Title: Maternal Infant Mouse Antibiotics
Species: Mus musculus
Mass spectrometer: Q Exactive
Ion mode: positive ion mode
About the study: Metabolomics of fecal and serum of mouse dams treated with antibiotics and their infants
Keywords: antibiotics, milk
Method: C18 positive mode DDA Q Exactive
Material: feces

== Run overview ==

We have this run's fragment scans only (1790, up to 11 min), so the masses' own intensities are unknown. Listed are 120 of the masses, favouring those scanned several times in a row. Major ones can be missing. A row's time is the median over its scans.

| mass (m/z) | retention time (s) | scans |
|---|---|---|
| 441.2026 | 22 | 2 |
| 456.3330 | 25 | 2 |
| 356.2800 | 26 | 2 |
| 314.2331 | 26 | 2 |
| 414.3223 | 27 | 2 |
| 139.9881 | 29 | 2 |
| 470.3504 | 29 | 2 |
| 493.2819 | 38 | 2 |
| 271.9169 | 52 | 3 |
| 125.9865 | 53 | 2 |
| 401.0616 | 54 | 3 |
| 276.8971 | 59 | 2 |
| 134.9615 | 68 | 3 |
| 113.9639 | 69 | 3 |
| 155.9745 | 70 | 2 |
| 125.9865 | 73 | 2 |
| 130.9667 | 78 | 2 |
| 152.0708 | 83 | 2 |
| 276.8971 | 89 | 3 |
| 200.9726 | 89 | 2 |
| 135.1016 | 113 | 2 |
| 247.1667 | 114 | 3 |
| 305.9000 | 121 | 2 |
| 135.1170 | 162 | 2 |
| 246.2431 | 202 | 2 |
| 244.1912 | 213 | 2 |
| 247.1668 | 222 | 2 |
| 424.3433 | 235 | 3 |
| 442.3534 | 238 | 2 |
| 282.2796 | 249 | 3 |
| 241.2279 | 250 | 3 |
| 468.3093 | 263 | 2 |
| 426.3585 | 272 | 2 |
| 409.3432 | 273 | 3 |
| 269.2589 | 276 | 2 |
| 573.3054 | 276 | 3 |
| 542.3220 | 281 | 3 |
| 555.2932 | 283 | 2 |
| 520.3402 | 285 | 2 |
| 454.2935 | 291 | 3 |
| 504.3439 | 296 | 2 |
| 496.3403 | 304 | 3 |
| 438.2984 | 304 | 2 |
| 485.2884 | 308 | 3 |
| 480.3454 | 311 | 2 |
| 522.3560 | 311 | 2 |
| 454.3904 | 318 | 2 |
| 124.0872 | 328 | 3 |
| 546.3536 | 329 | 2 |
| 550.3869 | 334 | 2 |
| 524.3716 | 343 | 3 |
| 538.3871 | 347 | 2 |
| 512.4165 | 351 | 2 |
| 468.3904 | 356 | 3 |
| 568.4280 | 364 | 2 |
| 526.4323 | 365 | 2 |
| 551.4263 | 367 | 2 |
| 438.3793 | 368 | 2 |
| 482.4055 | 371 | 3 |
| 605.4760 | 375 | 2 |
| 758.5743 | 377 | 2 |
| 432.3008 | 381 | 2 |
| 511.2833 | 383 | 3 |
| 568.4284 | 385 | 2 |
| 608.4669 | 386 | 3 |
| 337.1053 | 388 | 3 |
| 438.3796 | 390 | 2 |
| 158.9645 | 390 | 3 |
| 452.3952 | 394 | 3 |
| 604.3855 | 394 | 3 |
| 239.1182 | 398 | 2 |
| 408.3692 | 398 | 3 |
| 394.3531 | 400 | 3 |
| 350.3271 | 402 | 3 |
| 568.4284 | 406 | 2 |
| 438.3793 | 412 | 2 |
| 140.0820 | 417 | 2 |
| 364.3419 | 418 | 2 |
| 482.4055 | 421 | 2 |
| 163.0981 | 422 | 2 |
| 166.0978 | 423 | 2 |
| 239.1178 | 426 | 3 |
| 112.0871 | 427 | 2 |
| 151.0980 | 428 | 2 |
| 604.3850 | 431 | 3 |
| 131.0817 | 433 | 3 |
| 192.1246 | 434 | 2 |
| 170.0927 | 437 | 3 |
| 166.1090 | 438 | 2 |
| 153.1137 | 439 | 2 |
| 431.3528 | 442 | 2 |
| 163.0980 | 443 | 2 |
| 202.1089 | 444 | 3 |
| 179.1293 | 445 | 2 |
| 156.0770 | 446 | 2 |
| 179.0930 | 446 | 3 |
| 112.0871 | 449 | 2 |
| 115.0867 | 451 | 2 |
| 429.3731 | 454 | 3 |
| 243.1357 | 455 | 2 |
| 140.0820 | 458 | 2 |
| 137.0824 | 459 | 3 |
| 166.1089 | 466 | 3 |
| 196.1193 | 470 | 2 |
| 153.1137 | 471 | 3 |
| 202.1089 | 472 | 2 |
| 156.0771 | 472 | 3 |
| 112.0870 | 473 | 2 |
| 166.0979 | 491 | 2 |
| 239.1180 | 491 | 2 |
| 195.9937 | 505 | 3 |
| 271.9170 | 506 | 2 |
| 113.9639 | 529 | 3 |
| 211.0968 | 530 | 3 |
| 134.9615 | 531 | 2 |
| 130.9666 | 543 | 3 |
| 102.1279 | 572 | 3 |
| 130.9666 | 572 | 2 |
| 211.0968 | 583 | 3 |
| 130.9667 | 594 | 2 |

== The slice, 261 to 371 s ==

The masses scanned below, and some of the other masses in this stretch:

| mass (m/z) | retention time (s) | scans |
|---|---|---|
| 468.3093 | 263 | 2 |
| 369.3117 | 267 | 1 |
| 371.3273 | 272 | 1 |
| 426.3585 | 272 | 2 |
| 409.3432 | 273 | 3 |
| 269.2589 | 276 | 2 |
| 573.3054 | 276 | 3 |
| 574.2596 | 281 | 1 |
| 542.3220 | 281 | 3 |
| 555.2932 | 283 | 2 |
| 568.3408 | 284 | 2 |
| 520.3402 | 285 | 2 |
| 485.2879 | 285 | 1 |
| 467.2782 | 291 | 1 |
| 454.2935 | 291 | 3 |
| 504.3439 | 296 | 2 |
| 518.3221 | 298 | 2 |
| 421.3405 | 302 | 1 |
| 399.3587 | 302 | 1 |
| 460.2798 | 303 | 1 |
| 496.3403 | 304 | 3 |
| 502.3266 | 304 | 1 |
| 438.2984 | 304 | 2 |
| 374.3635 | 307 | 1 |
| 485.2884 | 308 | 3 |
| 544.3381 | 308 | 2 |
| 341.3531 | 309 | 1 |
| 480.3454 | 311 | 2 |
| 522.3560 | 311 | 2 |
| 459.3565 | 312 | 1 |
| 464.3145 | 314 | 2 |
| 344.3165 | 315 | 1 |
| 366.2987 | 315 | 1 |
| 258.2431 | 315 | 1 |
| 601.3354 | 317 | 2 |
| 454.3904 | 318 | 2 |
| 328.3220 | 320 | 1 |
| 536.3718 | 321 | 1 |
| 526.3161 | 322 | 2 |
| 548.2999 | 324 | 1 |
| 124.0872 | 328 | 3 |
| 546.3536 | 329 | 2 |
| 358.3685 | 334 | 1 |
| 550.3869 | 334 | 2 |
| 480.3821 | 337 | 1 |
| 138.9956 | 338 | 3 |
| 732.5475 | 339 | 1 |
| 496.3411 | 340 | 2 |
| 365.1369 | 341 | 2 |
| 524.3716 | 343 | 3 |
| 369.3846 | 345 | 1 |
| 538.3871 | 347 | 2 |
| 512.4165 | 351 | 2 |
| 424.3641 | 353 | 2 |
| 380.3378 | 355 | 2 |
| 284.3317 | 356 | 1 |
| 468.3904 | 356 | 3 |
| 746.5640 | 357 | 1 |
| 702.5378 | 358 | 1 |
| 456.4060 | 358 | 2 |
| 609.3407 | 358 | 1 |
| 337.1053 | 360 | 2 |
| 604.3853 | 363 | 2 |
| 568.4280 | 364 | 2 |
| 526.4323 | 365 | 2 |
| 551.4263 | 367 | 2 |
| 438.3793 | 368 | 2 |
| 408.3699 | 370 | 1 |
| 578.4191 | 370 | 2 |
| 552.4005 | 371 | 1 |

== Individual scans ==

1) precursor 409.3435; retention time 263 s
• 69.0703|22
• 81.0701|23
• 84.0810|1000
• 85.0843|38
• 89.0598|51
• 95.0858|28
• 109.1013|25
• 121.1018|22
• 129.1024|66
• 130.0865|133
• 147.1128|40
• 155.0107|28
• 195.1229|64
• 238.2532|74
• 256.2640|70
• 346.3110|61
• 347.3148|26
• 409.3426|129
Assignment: C24H45N2O3+; most likely C24H44N2O3 as [M+H]+. No structure assigned. Class: Carboxylic acids and derivatives.
Assigned peaks:
- 84.0810: C5H10N+
- 129.1024: C6H13N2O+
- 130.0865: C6H12NO2+
- 147.1128: C6H15N2O2+
- 238.2532: C16H32N+
- 256.2640: C16H34NO+
- 346.3110: C23H40NO+ loss of CH5NO2
- 409.3426: precursor

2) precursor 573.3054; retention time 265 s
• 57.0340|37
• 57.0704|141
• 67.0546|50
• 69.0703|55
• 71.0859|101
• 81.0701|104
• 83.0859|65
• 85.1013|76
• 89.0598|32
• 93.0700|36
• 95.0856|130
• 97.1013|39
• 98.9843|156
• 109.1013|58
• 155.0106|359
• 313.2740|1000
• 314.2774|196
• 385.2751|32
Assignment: Likely the lipid LPI 16:0 (C25H49O12P, [M+H]+).
Assigned peaks:
- 57.0704: C4H9+
- 67.0546: C5H7+
- 69.0703: C5H9+
- 71.0859: C5H11+
- 81.0701: C6H9+
- 83.0859: C6H11+
- 85.1013: C6H13+
- 95.0856: C7H11+
- 98.9843: H4O4P+
- 109.1013: C8H13+
- 155.0106: C3H8O5P+
- 313.2740: C19H37O3+

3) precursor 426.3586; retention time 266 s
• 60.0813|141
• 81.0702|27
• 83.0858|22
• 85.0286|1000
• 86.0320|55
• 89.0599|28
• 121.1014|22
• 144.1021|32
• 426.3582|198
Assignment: The ion is C25H48NO4+.
Assigned peaks:
- 60.0813: C3H10N+
- 85.0286: C4H5O2+
- 426.3582: precursor

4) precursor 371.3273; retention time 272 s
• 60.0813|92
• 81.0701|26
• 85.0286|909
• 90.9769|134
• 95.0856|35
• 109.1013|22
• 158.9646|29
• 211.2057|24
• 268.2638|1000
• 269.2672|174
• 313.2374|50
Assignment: The ion is C21H43N2O3+.
Assigned peaks:
- 60.0813: C3H10N+
- 85.0286: C4H5O2+
- 268.2638: C17H34NO+

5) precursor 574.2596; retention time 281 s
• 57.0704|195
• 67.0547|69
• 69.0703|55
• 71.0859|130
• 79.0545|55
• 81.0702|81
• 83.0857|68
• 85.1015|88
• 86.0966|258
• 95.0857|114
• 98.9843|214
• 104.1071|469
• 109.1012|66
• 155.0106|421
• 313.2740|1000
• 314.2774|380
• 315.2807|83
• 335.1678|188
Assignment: Small ions: 109.1012 C8H13+, 104.1071 C5H14NO+, 95.0857 C7H11+, 86.0966 C5H12N+, 85.1015 C6H13+, 83.0857 C6H11+, 81.0702 C6H9+, 79.0545 C6H7+, 71.0859 C5H11+, 69.0703 C5H9+, 67.0547 C5H7+, 57.0704 C4H9+. Possible markers: 104.1071 (choline), 86.0966 (leucine or isoleucine immonium).

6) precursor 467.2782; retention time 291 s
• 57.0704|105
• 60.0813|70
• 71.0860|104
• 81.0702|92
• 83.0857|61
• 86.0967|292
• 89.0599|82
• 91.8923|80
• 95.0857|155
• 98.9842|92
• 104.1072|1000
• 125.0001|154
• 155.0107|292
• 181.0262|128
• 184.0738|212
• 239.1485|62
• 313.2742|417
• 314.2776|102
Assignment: Small ions: 104.1072 C5H14NO+, 95.0857 C7H11+, 89.0599 C4H9O2+, 86.0967 C5H12N+, 83.0857 C6H11+, 81.0702 C6H9+, 71.0860 C5H11+, 60.0813 C3H10N+, 57.0704 C4H9+. Possible markers: 104.1072 (choline).

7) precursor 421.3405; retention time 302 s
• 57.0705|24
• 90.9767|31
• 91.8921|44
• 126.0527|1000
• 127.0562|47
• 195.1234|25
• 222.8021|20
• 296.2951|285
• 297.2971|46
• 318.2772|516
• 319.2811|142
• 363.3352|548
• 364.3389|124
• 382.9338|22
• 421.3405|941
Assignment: [M+Na]+ of C23H46N2O3; probably pendecamaine, CCCCCCCCCCCCCCCC(=O)NCCC[N+](C)(C)CC(=O)[O-] or a near isomer.
Assigned peaks:
- 126.0527: C4H9NNaO2+
- 296.2951: C19H38NO+
- 318.2772: C19H37NNaO+
- 363.3352: C21H44N2NaO+ loss of C2H2O2
- 421.3405: precursor

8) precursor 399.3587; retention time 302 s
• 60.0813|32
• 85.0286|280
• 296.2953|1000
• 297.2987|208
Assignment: Elutes with scan 7, and the two masses fit one molecule, C23H46N2O3, as [M+Na]+ there and [M+H]+ here. [M+H]+ of C23H46N2O3; probably pendecamaine, CCCCCCCCCCCCCCCC(=O)NCCC[N+](C)(C)CC(=O)[O-] or a near isomer.
Assigned peaks:
- 85.0286: C4H5O2+
- 296.2953: C19H38NO+

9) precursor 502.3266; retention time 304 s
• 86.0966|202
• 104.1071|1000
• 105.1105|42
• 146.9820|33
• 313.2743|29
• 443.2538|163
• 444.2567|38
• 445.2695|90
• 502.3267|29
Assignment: C24H50NNaO6P+; most likely C24H50NO6P as [M+Na]+. No structure assigned.
Assigned peaks:
- 86.0966: C5H12N+
- 104.1071: C5H14NO+
- 443.2538: C21H41NaO6P+ loss of C3H9N
- 445.2695: C21H43NaO6P+ loss of C3H7N
- 502.3267: precursor

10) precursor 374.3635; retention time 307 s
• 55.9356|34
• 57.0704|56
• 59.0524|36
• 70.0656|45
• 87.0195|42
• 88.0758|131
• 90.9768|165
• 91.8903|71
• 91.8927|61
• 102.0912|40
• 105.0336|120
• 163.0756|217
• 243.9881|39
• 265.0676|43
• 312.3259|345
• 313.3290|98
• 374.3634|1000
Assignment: Ion formula probably C22H48NO3+.

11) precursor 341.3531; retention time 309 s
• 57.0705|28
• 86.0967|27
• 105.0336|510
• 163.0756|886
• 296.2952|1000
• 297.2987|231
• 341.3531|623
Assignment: C21H45N2O+; most likely C21H44N2O as [M+H]+. No structure assigned.

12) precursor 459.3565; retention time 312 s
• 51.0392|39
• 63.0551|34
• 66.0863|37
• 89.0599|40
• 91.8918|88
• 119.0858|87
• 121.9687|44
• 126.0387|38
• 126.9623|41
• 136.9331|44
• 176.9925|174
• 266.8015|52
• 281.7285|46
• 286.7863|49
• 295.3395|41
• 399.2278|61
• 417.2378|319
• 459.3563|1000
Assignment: Small ions: 119.0858 C9H11+, 89.0599 C4H9O2+.

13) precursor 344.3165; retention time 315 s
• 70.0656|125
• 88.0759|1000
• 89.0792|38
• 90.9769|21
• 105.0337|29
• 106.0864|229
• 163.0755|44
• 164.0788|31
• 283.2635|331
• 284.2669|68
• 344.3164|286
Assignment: Tentatively N,N-bis(2-hydroxyethyl)hexadecanamide, CCCCCCCCCCCCCCCC(=O)N(CCO)CCO or a related isomer (C20H41NO3, [M+H]+). Class: Fatty Acyls.
Assigned peaks:
- 70.0656: C4H8N+
- 88.0759: C4H10NO+
- 106.0864: C4H12NO2+
- 283.2635: C18H35O2+ loss of C2H7NO
- 344.3164: precursor

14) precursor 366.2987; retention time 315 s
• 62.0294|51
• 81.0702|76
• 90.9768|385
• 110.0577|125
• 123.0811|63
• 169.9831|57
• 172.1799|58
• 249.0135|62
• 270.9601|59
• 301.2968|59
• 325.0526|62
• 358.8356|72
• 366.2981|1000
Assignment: Elutes with scan 13, and the two masses fit one molecule, C20H41NO3, as [M+H]+ there and [M+Na]+ here. So this ion is probably C20H41NNaO3+.

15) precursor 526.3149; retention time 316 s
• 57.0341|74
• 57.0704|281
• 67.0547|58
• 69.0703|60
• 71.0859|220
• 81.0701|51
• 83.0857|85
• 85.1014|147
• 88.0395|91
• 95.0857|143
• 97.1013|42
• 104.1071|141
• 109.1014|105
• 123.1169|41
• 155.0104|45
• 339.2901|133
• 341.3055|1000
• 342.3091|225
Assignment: Likely the lipid LPS 18:0 (C24H48NO9P, [M+H]+).
Assigned peaks:
- 57.0341: C3H5O+
- 57.0704: C4H9+
- 67.0547: C5H7+
- 69.0703: C5H9+
- 71.0859: C5H11+
- 81.0701: C6H9+
- 83.0857: C6H11+
- 85.1014: C6H13+
- 88.0395: C3H6NO2+
- 95.0857: C7H11+
- 97.1013: C7H13+
- 104.1071: C5H14NO+
- 109.1014: C8H13+
- 123.1169: C9H15+
- 155.0104: C3H8O5P+
- 339.2901: C21H39O3+
- 341.3055: C21H41O3+

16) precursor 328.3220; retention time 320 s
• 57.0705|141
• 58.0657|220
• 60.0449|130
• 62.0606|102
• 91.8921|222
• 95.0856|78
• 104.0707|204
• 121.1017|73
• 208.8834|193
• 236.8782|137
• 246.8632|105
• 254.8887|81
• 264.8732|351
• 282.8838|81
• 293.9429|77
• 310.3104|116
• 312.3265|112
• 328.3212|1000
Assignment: Ion formula probably C20H42NO2+.

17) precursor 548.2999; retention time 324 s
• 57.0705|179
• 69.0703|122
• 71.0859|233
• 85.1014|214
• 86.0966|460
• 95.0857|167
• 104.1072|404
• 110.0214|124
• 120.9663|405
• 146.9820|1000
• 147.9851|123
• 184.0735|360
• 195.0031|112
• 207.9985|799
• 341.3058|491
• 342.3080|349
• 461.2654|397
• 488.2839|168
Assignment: Appears at about the same time as scan 15, and the two masses fit one molecule, C24H48NO9P, as [M+H]+ there and [M+Na]+ here. Without that clue: Small ions: 104.1072 C5H14NO+, 95.0857 C7H11+, 86.0966 C5H12N+, 85.1014 C6H13+, 71.0859 C5H11+, 69.0703 C5H9+, 57.0705 C4H9+. Possible markers: 104.1072 (choline).

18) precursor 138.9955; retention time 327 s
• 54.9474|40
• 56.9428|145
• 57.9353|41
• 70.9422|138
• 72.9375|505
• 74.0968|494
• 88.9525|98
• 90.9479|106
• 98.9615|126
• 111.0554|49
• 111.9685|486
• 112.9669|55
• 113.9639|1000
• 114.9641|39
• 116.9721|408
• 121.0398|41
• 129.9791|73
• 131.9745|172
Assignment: Reads as inorganic or metal-containing ion.

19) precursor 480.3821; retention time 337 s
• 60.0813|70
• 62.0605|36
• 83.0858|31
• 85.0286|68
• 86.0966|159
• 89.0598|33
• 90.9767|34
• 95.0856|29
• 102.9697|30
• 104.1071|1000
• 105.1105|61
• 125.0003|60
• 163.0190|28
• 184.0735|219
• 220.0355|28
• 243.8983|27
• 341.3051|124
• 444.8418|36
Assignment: Tentatively 2-hydroxyicosyl 2-(trimethylazaniumyl)ethyl phosphate, CCCCCCCCCCCCCCCCCCC(O)COP(=O)([O-])OCC[N+](C)(C)C or a related isomer (C25H54NO5P, [M+H]+).
Ranked candidates:
- 2-hydroxyicosyl 2-(trimethylazaniumyl)ethyl phosphate, CCCCCCCCCCCCCCCCCCC(O)COP(=O)([O-])OCC[N+](C)(C)C as [M+H]+, p=38%
- CCCCCCCCCCCCCCCCOCC(CP(=O)(O)OCC[N+](C)(C)C)OC as [M+H]+, p=6%
- CCCCCCCCCCCCCCCCCC(CO)COP(=O)(O)OCC[N+](C)(C)C as [M+H]+, p=5%
- CC(C)CCCCCCCCCCCCCCC(CO)COP(=O)(O)OCC[N+](C)(C)C as [M+H]+, p=3%
- CCCCCCCCCCCCCCCCCC(COP(=O)([O-])OCC[N+](C)(C)C)OC as [M+H]+ (in silico), p=3%
- none of these, p=45%
Assigned peaks:
- 60.0813: C3H10N+
- 85.0286: C4H5O2+
- 86.0966: C5H12N+
- 104.1071: C5H14NO+
- 125.0003: C2H6O4P+
- 184.0735: C5H15NO4P+

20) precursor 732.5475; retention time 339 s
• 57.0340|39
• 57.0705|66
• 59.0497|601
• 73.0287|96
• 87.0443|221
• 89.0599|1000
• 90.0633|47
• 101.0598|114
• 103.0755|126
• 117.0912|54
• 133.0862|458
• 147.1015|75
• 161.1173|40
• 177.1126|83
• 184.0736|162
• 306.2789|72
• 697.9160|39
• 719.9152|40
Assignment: Tentatively CCCCCCCCCCCCOCCOCCOCCOCCOCCOCCOCCOCCOCCOCCOCCOCCO or a related isomer (C36H74O13, [M+NH4]+). Class: Organooxygen compounds.
Assigned peaks:
- 57.0705: C4H9+
- 59.0497: C3H7O+
- 73.0287: C3H5O2+
- 87.0443: C4H7O2+
- 89.0599: C4H9O2+
- 101.0598: C5H9O2+
- 103.0755: C5H11O2+
- 117.0912: C6H13O2+
- 133.0862: C6H13O3+
- 147.1015: C7H15O3+
- 161.1173: C8H17O3+
- 177.1126: C8H17O4+
- 306.2789: C20H36NO+

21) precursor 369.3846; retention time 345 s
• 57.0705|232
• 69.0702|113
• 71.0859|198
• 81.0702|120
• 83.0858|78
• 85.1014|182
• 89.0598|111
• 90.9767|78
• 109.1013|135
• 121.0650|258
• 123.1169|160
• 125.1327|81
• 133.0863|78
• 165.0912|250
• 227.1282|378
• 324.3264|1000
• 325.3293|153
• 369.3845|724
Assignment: Tentatively Stearamidopropyl dimethylamine, CCCCCCCCCCCCCCCCCC(=O)NCCCN(C)C or a related isomer (C23H48N2O, [M+H]+). Class: Fatty Acyls.
Assigned peaks:
- 57.0705: C4H9+
- 69.0702: C5H9+
- 71.0859: C5H11+
- 81.0702: C6H9+
- 83.0858: C6H11+
- 85.1014: C6H13+
- 109.1013: C8H13+
- 123.1169: C9H15+
- 125.1327: C9H17+
- 324.3264: C21H42NO+ loss of C2H7N
- 369.3845: precursor

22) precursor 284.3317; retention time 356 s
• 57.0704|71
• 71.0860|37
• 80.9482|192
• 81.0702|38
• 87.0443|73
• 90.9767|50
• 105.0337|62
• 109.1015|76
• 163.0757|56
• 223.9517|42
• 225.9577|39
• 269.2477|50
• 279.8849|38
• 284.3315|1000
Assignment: Ion formula probably C19H42N+. This scan alone may not settle the call.

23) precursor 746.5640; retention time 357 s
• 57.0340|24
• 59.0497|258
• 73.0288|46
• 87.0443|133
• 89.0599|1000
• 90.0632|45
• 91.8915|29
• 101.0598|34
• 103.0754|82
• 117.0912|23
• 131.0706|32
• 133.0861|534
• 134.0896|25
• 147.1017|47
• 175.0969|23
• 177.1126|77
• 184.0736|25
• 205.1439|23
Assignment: C37H80NO13+; most likely C37H76O13 as [M+NH4]+. No structure assigned. Class: Organooxygen compounds.
Ranked candidates for C37H76O13 [M+NH4]+:
- CCCCCCCCCCCCCOCCOCCOCCOCCOCCOCCOCCOCCOCCOCCOCCOCCO, p=46%
- CC(C)CCCCCCCCCCOCCOCCOCCOCCOCCOCCOCCOCCOCCOCCOCCOCCO, p=4%
- none of these, p=50%
Assigned peaks:
- 59.0497: C3H7O+
- 73.0288: C3H5O2+
- 87.0443: C4H7O2+
- 89.0599: C4H9O2+
- 103.0754: C5H11O2+
- 133.0861: C6H13O3+
- 147.1017: C7H15O3+
- 177.1126: C8H17O4+

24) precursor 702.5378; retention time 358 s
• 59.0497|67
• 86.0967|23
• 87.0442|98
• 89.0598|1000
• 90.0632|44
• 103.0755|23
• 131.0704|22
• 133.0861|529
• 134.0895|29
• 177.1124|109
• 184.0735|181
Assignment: C35H76NO12+; most likely C35H72O12 as [M+NH4]+. No structure assigned.
Ranked candidates for C35H72O12 [M+NH4]+:
- CCCCCCCCCCCCCOCCOCCOCCOCCOCCOCCOCCOCCOCCOCCOCCO, p=46%
- CC(C)CCCCCCCCCCOCCOCCOCCOCCOCCOCCOCCOCCOCCOCCOCCO, p=4%
- none of these, p=50%
Assigned peaks:
- 59.0497: C3H7O+
- 87.0442: C4H7O2+
- 89.0598: C4H9O2+
- 133.0861: C6H13O3+
- 177.1124: C8H17O4+

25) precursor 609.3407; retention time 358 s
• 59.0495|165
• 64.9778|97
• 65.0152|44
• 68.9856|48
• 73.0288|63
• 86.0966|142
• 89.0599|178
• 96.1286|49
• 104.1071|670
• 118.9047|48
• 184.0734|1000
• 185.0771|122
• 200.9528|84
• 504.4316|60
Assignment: Small ions: 104.1071 C5H14NO+, 89.0599 C4H9O2+, 86.0966 C5H12N+, 73.0288 C3H5O2+, 59.0495 C3H7O+. Possible markers: 104.1071 (choline), 89.0599 (polyethylene glycol unit).

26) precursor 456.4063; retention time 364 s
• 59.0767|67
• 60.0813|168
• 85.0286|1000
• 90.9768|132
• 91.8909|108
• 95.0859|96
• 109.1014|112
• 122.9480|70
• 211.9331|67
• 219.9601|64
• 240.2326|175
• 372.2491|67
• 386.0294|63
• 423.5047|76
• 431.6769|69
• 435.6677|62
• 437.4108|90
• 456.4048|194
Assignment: Ion formula probably C27H54NO4+.
Assigned peaks:
- 60.0813: C3H10N+
- 85.0286: C4H5O2+
- 95.0859: C7H11+
- 109.1014: C8H13+
- 240.2326: C15H30NO+
- 456.4048: precursor

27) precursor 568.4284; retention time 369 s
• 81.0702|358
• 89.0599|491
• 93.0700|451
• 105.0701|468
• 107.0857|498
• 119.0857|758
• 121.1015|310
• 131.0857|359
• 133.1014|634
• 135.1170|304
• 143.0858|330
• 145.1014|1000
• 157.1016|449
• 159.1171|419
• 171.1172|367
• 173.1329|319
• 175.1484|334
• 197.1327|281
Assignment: Small ions: 173.1329 C13H17+, 171.1172 C13H15+, 159.1171 C12H15+, 157.1016 C12H13+, 145.1014 C11H13+, 143.0858 C11H11+, 135.1170 C10H15+, 133.1014 C10H13+, 131.0857 C10H11+, 121.1015 C9H13+, 119.0857 C9H11+, 107.0857 C8H11+, 105.0701 C8H9+, 93.0700 C7H9+, 89.0599 C4H9O2+, 81.0702 C6H9+. Possible markers: 89.0599 (polyethylene glycol unit).

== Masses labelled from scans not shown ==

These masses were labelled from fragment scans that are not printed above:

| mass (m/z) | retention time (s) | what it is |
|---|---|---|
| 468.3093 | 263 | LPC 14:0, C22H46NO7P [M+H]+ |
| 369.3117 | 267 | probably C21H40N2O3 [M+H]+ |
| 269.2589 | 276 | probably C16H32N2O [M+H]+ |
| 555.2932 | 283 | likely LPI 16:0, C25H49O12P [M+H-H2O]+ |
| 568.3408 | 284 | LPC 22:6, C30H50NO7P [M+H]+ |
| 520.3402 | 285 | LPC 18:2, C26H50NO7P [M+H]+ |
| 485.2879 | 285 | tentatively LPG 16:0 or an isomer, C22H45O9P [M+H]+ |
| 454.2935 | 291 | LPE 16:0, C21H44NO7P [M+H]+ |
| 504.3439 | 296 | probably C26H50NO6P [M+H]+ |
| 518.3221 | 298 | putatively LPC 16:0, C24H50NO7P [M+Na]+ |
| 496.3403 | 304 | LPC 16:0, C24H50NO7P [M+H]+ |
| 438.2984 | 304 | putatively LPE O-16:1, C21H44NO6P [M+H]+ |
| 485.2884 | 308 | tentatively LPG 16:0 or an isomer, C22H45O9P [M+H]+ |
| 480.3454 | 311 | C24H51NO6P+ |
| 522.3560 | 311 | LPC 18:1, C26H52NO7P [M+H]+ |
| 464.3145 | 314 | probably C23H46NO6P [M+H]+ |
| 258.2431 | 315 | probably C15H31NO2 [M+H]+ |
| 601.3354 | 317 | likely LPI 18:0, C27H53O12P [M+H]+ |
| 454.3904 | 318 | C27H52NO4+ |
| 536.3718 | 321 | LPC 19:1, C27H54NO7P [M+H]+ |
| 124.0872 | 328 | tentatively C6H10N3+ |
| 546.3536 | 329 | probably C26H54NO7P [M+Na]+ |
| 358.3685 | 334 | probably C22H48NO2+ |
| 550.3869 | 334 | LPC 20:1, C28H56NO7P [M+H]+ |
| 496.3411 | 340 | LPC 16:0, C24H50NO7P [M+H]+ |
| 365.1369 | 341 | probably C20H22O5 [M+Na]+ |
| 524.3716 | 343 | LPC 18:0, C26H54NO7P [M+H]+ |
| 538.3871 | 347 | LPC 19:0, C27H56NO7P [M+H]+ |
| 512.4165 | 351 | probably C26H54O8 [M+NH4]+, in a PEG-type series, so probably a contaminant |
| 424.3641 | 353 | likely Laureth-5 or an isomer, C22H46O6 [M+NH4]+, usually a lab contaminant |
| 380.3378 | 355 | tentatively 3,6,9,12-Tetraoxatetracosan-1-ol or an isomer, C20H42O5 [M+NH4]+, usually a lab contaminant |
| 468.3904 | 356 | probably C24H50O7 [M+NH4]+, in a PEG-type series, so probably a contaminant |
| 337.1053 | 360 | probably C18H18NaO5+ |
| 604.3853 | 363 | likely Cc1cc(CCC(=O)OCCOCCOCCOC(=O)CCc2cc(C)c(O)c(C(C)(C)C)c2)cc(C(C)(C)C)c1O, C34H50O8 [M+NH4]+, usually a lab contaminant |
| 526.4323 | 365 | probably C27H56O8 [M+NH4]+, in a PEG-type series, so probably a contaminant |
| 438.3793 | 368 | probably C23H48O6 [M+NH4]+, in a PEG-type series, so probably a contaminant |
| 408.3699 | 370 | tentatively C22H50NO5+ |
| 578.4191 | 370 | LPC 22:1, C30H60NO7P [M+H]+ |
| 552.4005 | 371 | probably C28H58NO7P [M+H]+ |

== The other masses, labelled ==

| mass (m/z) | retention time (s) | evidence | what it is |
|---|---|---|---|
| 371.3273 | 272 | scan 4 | C21H43N2O3+ |
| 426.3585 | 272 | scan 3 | C25H48NO4+ |
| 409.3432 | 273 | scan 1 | probably C24H44N2O3 [M+H]+ |
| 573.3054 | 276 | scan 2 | likely LPI 16:0, C25H49O12P [M+H]+ |
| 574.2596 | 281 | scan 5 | unlabelled |
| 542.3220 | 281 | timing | probably [M+Na]+ of the molecule that gives 520.3402 (LPC 18:2) |
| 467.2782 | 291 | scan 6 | unlabelled |
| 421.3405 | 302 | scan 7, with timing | probably [M+Na]+ of the molecule that gives 399.3587 (likely pendecamaine or an isomer), usually a lab contaminant |
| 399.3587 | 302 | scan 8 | likely pendecamaine or an isomer, C23H46N2O3 [M+H]+, usually a lab contaminant |
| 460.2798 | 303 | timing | probably [M+Na]+ of the molecule that gives 438.2984 (putatively LPE O-16:1) |
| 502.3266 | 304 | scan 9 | probably C24H50NO6P [M+Na]+ |
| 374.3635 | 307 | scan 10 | tentatively C22H48NO3+ |
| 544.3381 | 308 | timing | probably [M+Na]+ of the molecule that gives 522.3560 (LPC 18:1) |
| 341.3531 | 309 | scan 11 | probably C21H44N2O [M+H]+ |
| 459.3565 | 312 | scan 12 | unlabelled |
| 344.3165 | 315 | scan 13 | tentatively N,N-bis(2-hydroxyethyl)hexadecanamide or an isomer, C20H41NO3 [M+H]+, usually a lab contaminant |
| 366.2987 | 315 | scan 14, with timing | probably [M+Na]+ of the molecule that gives 344.3165 (tentatively N,N-bis(2-hydroxyethyl)hexadecanamide or an isomer), usually a lab contaminant |
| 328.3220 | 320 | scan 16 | tentatively C20H42NO2+ |
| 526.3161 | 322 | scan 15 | likely LPS 18:0, C24H48NO9P [M+H]+ |
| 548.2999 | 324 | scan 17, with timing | probably [M+Na]+ of the molecule that gives 526.3161 (likely LPS 18:0) |
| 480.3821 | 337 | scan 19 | tentatively 2-hydroxyicosyl 2-(trimethylazaniumyl)ethyl phosphate or an isomer, C25H54NO5P [M+H]+ |
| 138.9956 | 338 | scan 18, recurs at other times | probably an inorganic or metal-containing ion (perhaps background, or a peak's tail) |
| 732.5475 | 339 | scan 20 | tentatively CCCCCCCCCCCCOCCOCCOCCOCCOCCOCCOCCOCCOCCOCCOCCOCCO or an isomer, C36H74O13 [M+NH4]+, usually a lab contaminant |
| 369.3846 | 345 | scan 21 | tentatively Stearamidopropyl dimethylamine or an isomer, C23H48N2O [M+H]+, usually a lab contaminant |
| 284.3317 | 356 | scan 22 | tentatively C19H42N+ |
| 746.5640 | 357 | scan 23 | probably C37H76O13 [M+NH4]+ |
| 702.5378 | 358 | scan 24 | probably C35H72O12 [M+NH4]+ |
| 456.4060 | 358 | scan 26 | tentatively C27H54NO4+ |
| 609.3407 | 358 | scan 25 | unlabelled |
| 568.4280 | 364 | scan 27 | unlabelled |
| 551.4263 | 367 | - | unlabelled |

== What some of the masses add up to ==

- At 285 s, 2 masses probably come from one molecule, LPC 18:2 (C26H50NO7P): 520.3402 [M+H]+ and 542.3220 [M+Na]+.
- At 302 s, 2 masses probably come from one molecule, likely pendecamaine or an isomer (C23H46N2O3), usually a lab contaminant: 399.3587 [M+H]+ and 421.3405 [M+Na]+.
- At 304 s, 2 masses probably come from one molecule, putatively LPE O-16:1 (C21H44NO6P): 438.2984 [M+H]+ and 460.2798 [M+Na]+.
- At 311 s, 2 masses probably come from one molecule, LPC 18:1 (C26H52NO7P): 522.3560 [M+H]+ and 544.3381 [M+Na]+.
- At 315 s, 2 masses probably come from one molecule, tentatively N,N-bis(2-hydroxyethyl)hexadecanamide or an isomer (C20H41NO3), usually a lab contaminant: 344.3165 [M+H]+ and 366.2987 [M+Na]+.
- At 322 s, 2 masses probably come from one molecule, likely LPS 18:0 (C24H48NO9P): 526.3161 [M+H]+ and 548.2999 [M+Na]+.